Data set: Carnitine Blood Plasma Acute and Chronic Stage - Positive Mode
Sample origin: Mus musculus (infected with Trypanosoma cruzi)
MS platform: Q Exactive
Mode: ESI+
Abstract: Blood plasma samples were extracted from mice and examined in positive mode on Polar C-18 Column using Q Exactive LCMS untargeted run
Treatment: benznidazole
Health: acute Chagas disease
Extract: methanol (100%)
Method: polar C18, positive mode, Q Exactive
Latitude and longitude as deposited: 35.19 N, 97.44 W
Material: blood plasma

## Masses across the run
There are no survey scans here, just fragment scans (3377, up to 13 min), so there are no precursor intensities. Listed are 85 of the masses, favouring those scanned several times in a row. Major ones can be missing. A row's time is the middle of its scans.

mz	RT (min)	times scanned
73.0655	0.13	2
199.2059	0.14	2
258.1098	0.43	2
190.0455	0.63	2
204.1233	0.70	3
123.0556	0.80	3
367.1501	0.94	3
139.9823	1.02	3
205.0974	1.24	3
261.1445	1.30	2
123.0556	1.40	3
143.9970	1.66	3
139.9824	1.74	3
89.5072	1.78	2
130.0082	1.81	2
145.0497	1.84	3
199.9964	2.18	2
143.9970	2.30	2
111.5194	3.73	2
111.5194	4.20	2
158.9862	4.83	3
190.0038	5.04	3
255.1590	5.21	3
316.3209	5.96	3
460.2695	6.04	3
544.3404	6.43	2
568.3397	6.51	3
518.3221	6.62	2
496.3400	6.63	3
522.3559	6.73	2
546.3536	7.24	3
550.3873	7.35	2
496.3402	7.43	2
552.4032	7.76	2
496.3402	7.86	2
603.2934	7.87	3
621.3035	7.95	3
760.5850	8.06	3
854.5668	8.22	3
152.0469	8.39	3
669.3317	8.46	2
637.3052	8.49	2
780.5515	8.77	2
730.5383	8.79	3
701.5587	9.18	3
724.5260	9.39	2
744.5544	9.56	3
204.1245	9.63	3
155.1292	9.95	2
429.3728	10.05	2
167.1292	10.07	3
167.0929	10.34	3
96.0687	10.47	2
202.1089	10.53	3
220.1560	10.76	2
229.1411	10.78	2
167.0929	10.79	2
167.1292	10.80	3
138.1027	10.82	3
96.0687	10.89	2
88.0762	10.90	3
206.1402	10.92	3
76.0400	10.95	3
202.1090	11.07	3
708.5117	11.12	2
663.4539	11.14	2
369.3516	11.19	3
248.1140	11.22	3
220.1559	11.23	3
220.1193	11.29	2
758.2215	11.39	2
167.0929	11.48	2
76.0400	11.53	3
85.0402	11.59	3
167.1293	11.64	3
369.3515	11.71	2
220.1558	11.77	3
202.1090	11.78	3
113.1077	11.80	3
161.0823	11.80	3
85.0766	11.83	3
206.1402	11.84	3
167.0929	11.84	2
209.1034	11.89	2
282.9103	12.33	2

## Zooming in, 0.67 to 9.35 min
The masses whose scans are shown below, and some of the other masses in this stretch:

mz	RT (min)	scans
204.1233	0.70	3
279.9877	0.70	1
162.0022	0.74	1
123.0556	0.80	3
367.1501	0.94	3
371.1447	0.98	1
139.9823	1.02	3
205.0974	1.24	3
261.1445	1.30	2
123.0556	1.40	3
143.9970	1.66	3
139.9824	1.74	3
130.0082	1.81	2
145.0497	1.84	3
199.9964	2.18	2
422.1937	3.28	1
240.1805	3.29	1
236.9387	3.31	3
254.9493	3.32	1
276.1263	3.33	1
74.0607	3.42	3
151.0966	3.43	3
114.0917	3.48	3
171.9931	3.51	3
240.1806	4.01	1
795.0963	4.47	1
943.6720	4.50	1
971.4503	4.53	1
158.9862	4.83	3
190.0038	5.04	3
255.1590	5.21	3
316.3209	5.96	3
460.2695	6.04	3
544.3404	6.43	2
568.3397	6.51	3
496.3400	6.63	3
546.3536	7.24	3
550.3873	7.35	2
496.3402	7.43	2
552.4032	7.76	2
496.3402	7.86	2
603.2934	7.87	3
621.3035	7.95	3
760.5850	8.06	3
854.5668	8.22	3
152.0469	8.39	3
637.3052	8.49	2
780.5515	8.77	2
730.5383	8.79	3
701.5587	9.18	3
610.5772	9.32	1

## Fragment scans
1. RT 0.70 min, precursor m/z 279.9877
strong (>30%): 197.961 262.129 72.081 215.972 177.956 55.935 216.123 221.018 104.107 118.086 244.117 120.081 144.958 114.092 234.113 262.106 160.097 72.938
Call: Precursor loses CH2O2 + H2O to 215.972. Small ions: 72.081 C4H10N+.

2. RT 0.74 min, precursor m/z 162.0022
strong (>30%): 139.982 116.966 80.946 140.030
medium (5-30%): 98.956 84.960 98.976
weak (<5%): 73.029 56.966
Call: Reads as inorganic or metal-containing ion.

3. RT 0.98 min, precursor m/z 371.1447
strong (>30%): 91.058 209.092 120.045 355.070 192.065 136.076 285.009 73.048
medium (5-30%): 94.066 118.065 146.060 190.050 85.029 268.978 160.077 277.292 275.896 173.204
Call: Likely formula C16H22N2O8 ([M+H]+, ion C16H23N2O8+). Likely class: Organooxygen compounds. A better scan would help confirm this.
Annotated peaks:
- 85.029: C4H5O2+
- 94.066: C6H8N+
- 118.065: C8H8N+
- 120.045: C7H6NO+
- 136.076: C8H10NO+
- 146.060: C9H8NO+
- 160.077: C10H10NO+
- 190.050: C10H8NO3+
- 192.065: C10H10NO3+
- 209.092: C10H13N2O3+
Structure candidates for C16H22N2O8 [M+H]+, most likely first:
- NC(CC(=O)c1ccccc1NC1OC(CO)C(O)C(O)C1O)C(=O)O: 17%
- Nc1ccccc1C(=O)CC(NC1OC(CO)C(O)C(O)C1O)C(=O)O (in silico): 8%
- Nc1ccccc1C(=O)CC(NCC(=O)C(O)C(O)C(O)CO)C(=O)O (in silico): 3%
- something else: 72%

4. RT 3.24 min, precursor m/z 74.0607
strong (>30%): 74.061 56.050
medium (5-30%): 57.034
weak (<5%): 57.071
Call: Tentative composition C3H8NO+.
Annotated peaks:
- 56.050: C3H6N+
- 57.034: C3H5O+
- 74.061: precursor
Structure candidates for C3H7NO [M+H]+, most likely first:
- 2-aminoprop-2-en-1-ol, C=C(N)CO: 15%
- N-Methylacetamide, CNC(C)=O: 11%
- Propanamide, CCC(N)=O: 9%
- 3-aminoprop-2-en-1-ol, NC=CCO: 8%
- Aminoacetone, CC(=O)CN: 7%
- something else: 50%

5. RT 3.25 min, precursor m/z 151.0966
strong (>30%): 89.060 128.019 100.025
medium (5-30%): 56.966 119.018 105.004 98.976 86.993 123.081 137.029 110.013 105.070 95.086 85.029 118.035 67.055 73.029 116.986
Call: Composition C6H15O4+; not identified further. May be an in-source fragment. Much of the strong signal is not assigned to this ion.

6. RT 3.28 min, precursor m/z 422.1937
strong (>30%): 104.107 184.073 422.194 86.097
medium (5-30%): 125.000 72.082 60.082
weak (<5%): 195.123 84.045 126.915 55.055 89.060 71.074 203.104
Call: Small ions: 104.107 C5H14NO+, 86.097 C5H12N+, 72.082 C4H10N+, 60.082 C3H10N+. Often a marker: 104.107 (choline); isomers are possible. Formula candidates: C18H33NO8P+, score 0.41; C23H29NNaO5+, score 0.10.

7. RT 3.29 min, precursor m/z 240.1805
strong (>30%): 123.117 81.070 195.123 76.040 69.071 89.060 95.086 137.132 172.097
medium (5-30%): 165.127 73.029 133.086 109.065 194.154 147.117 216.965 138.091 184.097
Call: Tentative composition C10H26NO5+.
Annotated peaks:
- 69.071: C5H9+
- 73.029: C3H5O2+
- 81.070: C6H9+
- 89.060: C4H9O2+
- 95.086: C7H11+
- 109.065: C7H9O+
- 123.117: C9H15+
- 195.123: C8H19O5+

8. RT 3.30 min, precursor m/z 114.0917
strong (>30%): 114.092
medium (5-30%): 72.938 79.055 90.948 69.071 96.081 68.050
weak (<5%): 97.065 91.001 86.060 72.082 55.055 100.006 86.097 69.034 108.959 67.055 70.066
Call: Likely formula C6H11NO ([M+H]+, ion C6H12NO+).
Annotated peaks:
- 55.055: C4H7+
- 67.055: C5H7+
- 68.050: C4H6N+
- 69.034: C4H5O+
- 69.071: C5H9+
- 70.066: C4H8N+
- 72.082: C4H10N+
- 79.055: C6H7+
- 86.060: C4H8NO+
- 86.097: C5H12N+
- 96.081: C6H10N+
- 97.065: C6H9O+
- 114.092: precursor
Structure candidates, most likely first:
- Caprolactam, OC1=NCCCCC1 as [M+H]+: 12%
- Aminocaproic acid, NCCCCCC(=O)O as [M+H-H2O]+: 4%
- Leucine, CC(C)CC(N)C(=O)O as [M+H-H2O]+: 4%
- 3-iminohexan-2-one, CCCC(=N)C(C)=O as [M+H]+: 3%
- something else: 77%

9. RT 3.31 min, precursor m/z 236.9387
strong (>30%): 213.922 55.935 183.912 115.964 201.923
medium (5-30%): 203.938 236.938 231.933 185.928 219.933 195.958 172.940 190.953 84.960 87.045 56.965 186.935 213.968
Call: Reads as inorganic or metal-containing ion.

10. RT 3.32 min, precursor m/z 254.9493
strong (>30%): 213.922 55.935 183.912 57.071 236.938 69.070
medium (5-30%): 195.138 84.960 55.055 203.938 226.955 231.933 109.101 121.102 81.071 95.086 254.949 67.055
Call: Likely iron adduct ion: FeC7H6N3O2Cl+.

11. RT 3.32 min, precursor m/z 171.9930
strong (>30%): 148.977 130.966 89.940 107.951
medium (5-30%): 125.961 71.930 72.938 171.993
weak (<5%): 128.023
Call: Reads as inorganic or metal-containing ion.

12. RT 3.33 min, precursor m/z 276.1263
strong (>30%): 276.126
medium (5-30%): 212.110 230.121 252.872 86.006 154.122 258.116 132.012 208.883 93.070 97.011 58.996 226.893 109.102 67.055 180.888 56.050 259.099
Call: [M+H]+ of C12H21NO4S; best candidate, uncertain: 2-(7-carboxyheptyl)-1,3-thiazolidine-4-carboxylic acid, O=C(O)CCCCCCCC1NC(C(=O)O)CS1. Likely class: Carboxylic acids and derivatives.
Annotated peaks:
- 56.050: C3H6N+
- 58.996: C2H3S+
- 67.055: C5H7+
- 86.006: C3H4NS+
- 93.070: C7H9+
- 97.011: C5H5S+
- 109.102: C8H13+
- 132.012: C4H6NO2S+
- 154.122: C9H16NO+
- 212.110: C11H18NOS+
- 230.121: C11H20NO2S+
- 258.116: C12H20NO3S+
- 276.126: precursor
Structure candidates for C12H21NO4S [M+H]+, most likely first:
- 2-(7-carboxyheptyl)-1,3-thiazolidine-4-carboxylic acid, O=C(O)CCCCCCCC1NC(C(=O)O)CS1: 65%
- something else: 35%

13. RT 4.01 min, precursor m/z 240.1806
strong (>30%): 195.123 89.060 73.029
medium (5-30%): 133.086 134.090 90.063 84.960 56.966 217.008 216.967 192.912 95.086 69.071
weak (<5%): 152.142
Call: [M+NH4]+ of C10H22O5; best candidate, uncertain: 3,6,9,12-Tetraoxatetradecan-1-ol, CCOCCOCCOCCOCCO. Likely class: Organooxygen compounds.
Annotated peaks:
- 69.071: C5H9+
- 73.029: C3H5O2+
- 89.060: C4H9O2+
- 95.086: C7H11+
- 195.123: C8H19O5+
Structure candidates for C10H22O5 [M+NH4]+, most likely first:
- 3,6,9,12-Tetraoxatetradecan-1-ol, CCOCCOCCOCCOCCO: 67%
- something else: 33%

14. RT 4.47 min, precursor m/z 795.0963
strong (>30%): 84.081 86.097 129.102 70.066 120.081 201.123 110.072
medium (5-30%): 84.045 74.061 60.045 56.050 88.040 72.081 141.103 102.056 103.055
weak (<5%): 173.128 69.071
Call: Small ions: 141.103 C7H13N2O+, 120.081 C8H10N+, 110.072 C5H8N3+, 103.055 C8H7+, 102.056 C4H8NO2+, 88.040 C3H6NO2+, 86.097 C5H12N+, 84.081 C5H10N+, 84.045 C4H6NO+, 74.061 C3H8NO+, 72.081 C4H10N+, 70.066 C4H8N+, 60.045 C2H6NO+, 56.050 C3H6N+. Often a marker: 120.081 (phenylalanine immonium), 110.072 (histidine immonium), 86.097 (leucine or isoleucine immonium); isomers are possible.

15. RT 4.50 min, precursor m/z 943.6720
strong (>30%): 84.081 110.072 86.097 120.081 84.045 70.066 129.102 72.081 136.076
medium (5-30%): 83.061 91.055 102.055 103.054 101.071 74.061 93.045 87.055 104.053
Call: Small ions: 136.076 C8H10NO+, 120.081 C8H10N+, 110.072 C5H8N3+, 103.054 C8H7+, 102.055 C4H8NO2+, 101.071 C4H9N2O+, 93.045 C5H5N2+, 91.055 C7H7+, 87.055 C3H7N2O+, 86.097 C5H12N+, 84.081 C5H10N+, 84.045 C4H6NO+, 83.061 C4H7N2+, 74.061 C3H8NO+, 72.081 C4H10N+, 70.066 C4H8N+. Often a marker: 136.076 (tyrosine immonium), 120.081 (phenylalanine immonium), 110.072 (histidine immonium); isomers are possible.

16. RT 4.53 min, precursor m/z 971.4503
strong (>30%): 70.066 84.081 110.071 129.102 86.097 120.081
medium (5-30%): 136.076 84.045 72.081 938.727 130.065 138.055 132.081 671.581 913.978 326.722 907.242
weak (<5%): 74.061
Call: Small ions: 138.055 C7H8NO2+, 132.081 C9H10N+, 130.065 C9H8N+, 120.081 C8H10N+, 110.071 C5H8N3+, 86.097 C5H12N+, 84.081 C5H10N+, 84.045 C4H6NO+, 72.081 C4H10N+, 70.066 C4H8N+. Often a marker: 120.081 (phenylalanine immonium), 110.071 (histidine immonium), 86.097 (leucine or isoleucine immonium); isomers are possible.

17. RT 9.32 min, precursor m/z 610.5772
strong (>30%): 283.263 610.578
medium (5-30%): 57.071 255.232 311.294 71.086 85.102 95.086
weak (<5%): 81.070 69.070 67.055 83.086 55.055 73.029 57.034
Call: Composition C38H76NO4+; not identified further.
Annotated peaks:
- 57.071: C4H9+
- 67.055: C5H7+
- 69.070: C5H9+
- 71.086: C5H11+
- 81.070: C6H9+
- 85.102: C6H13+
- 95.086: C7H11+
- 255.232: C16H31O2+
- 283.263: C18H35O2+
- 610.578: precursor

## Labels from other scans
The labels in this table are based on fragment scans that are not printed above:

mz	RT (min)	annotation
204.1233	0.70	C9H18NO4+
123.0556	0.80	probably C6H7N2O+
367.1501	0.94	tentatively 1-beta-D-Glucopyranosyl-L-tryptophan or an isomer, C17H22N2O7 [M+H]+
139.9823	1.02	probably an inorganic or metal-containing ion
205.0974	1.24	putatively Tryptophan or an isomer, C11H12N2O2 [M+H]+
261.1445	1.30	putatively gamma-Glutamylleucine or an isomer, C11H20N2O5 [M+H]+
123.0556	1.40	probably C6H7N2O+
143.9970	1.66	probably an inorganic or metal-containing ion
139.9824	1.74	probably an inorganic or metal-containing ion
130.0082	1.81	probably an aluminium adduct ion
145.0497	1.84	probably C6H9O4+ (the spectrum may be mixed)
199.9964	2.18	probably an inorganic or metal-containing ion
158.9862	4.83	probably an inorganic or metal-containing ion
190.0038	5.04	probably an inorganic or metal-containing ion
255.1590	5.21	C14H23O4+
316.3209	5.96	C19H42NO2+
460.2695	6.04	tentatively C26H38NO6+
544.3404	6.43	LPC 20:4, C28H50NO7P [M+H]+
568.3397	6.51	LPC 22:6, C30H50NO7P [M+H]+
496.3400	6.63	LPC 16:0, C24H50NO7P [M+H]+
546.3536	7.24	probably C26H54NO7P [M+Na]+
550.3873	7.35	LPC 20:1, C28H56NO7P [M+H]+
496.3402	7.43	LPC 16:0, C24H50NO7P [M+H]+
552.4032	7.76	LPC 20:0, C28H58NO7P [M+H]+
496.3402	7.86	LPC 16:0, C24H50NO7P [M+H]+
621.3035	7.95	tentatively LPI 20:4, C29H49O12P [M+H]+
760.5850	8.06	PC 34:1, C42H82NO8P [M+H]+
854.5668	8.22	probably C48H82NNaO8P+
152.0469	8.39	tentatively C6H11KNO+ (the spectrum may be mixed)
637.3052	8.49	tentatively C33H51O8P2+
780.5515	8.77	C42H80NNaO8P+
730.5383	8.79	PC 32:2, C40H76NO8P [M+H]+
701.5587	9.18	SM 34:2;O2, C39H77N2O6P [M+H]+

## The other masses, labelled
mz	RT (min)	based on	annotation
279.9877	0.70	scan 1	no label
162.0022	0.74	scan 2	probably an inorganic or metal-containing ion
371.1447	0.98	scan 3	probably C16H22N2O8 [M+H]+
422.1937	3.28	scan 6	no label
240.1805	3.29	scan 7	tentatively C10H26NO5+
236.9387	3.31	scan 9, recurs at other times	probably an inorganic or metal-containing ion (perhaps background, or a peak's tail)
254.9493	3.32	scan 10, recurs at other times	probably an iron adduct ion (perhaps background, or a peak's tail)
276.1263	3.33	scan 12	tentatively 2-(7-carboxyheptyl)-1,3-thiazolidine-4-carboxylic acid, C12H21NO4S [M+H]+
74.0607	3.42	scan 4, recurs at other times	tentatively C3H8NO+ (perhaps background, or a peak's tail)
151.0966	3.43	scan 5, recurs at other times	probably C6H15O4+ (the spectrum may be mixed) (perhaps background, or a peak's tail)
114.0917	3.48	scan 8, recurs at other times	probably C6H11NO [M+H]+ (perhaps background, or a peak's tail)
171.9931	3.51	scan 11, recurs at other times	probably an inorganic or metal-containing ion (perhaps background, or a peak's tail)
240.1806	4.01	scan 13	tentatively 3,6,9,12-Tetraoxatetradecan-1-ol, C10H22O5 [M+NH4]+, usually a lab contaminant
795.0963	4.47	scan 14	no label
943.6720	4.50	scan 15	no label
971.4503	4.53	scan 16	no label
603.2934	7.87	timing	probably [M+H-H2O]+ of the molecule that gives 621.3035 (tentatively LPI 20:4)
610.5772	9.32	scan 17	C38H76NO4+

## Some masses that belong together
- At 7.95 min, 2 masses probably come from one molecule, tentatively LPI 20:4 (C29H49O12P): 621.3035 [M+H]+ and 603.2934 [M+H-H2O]+.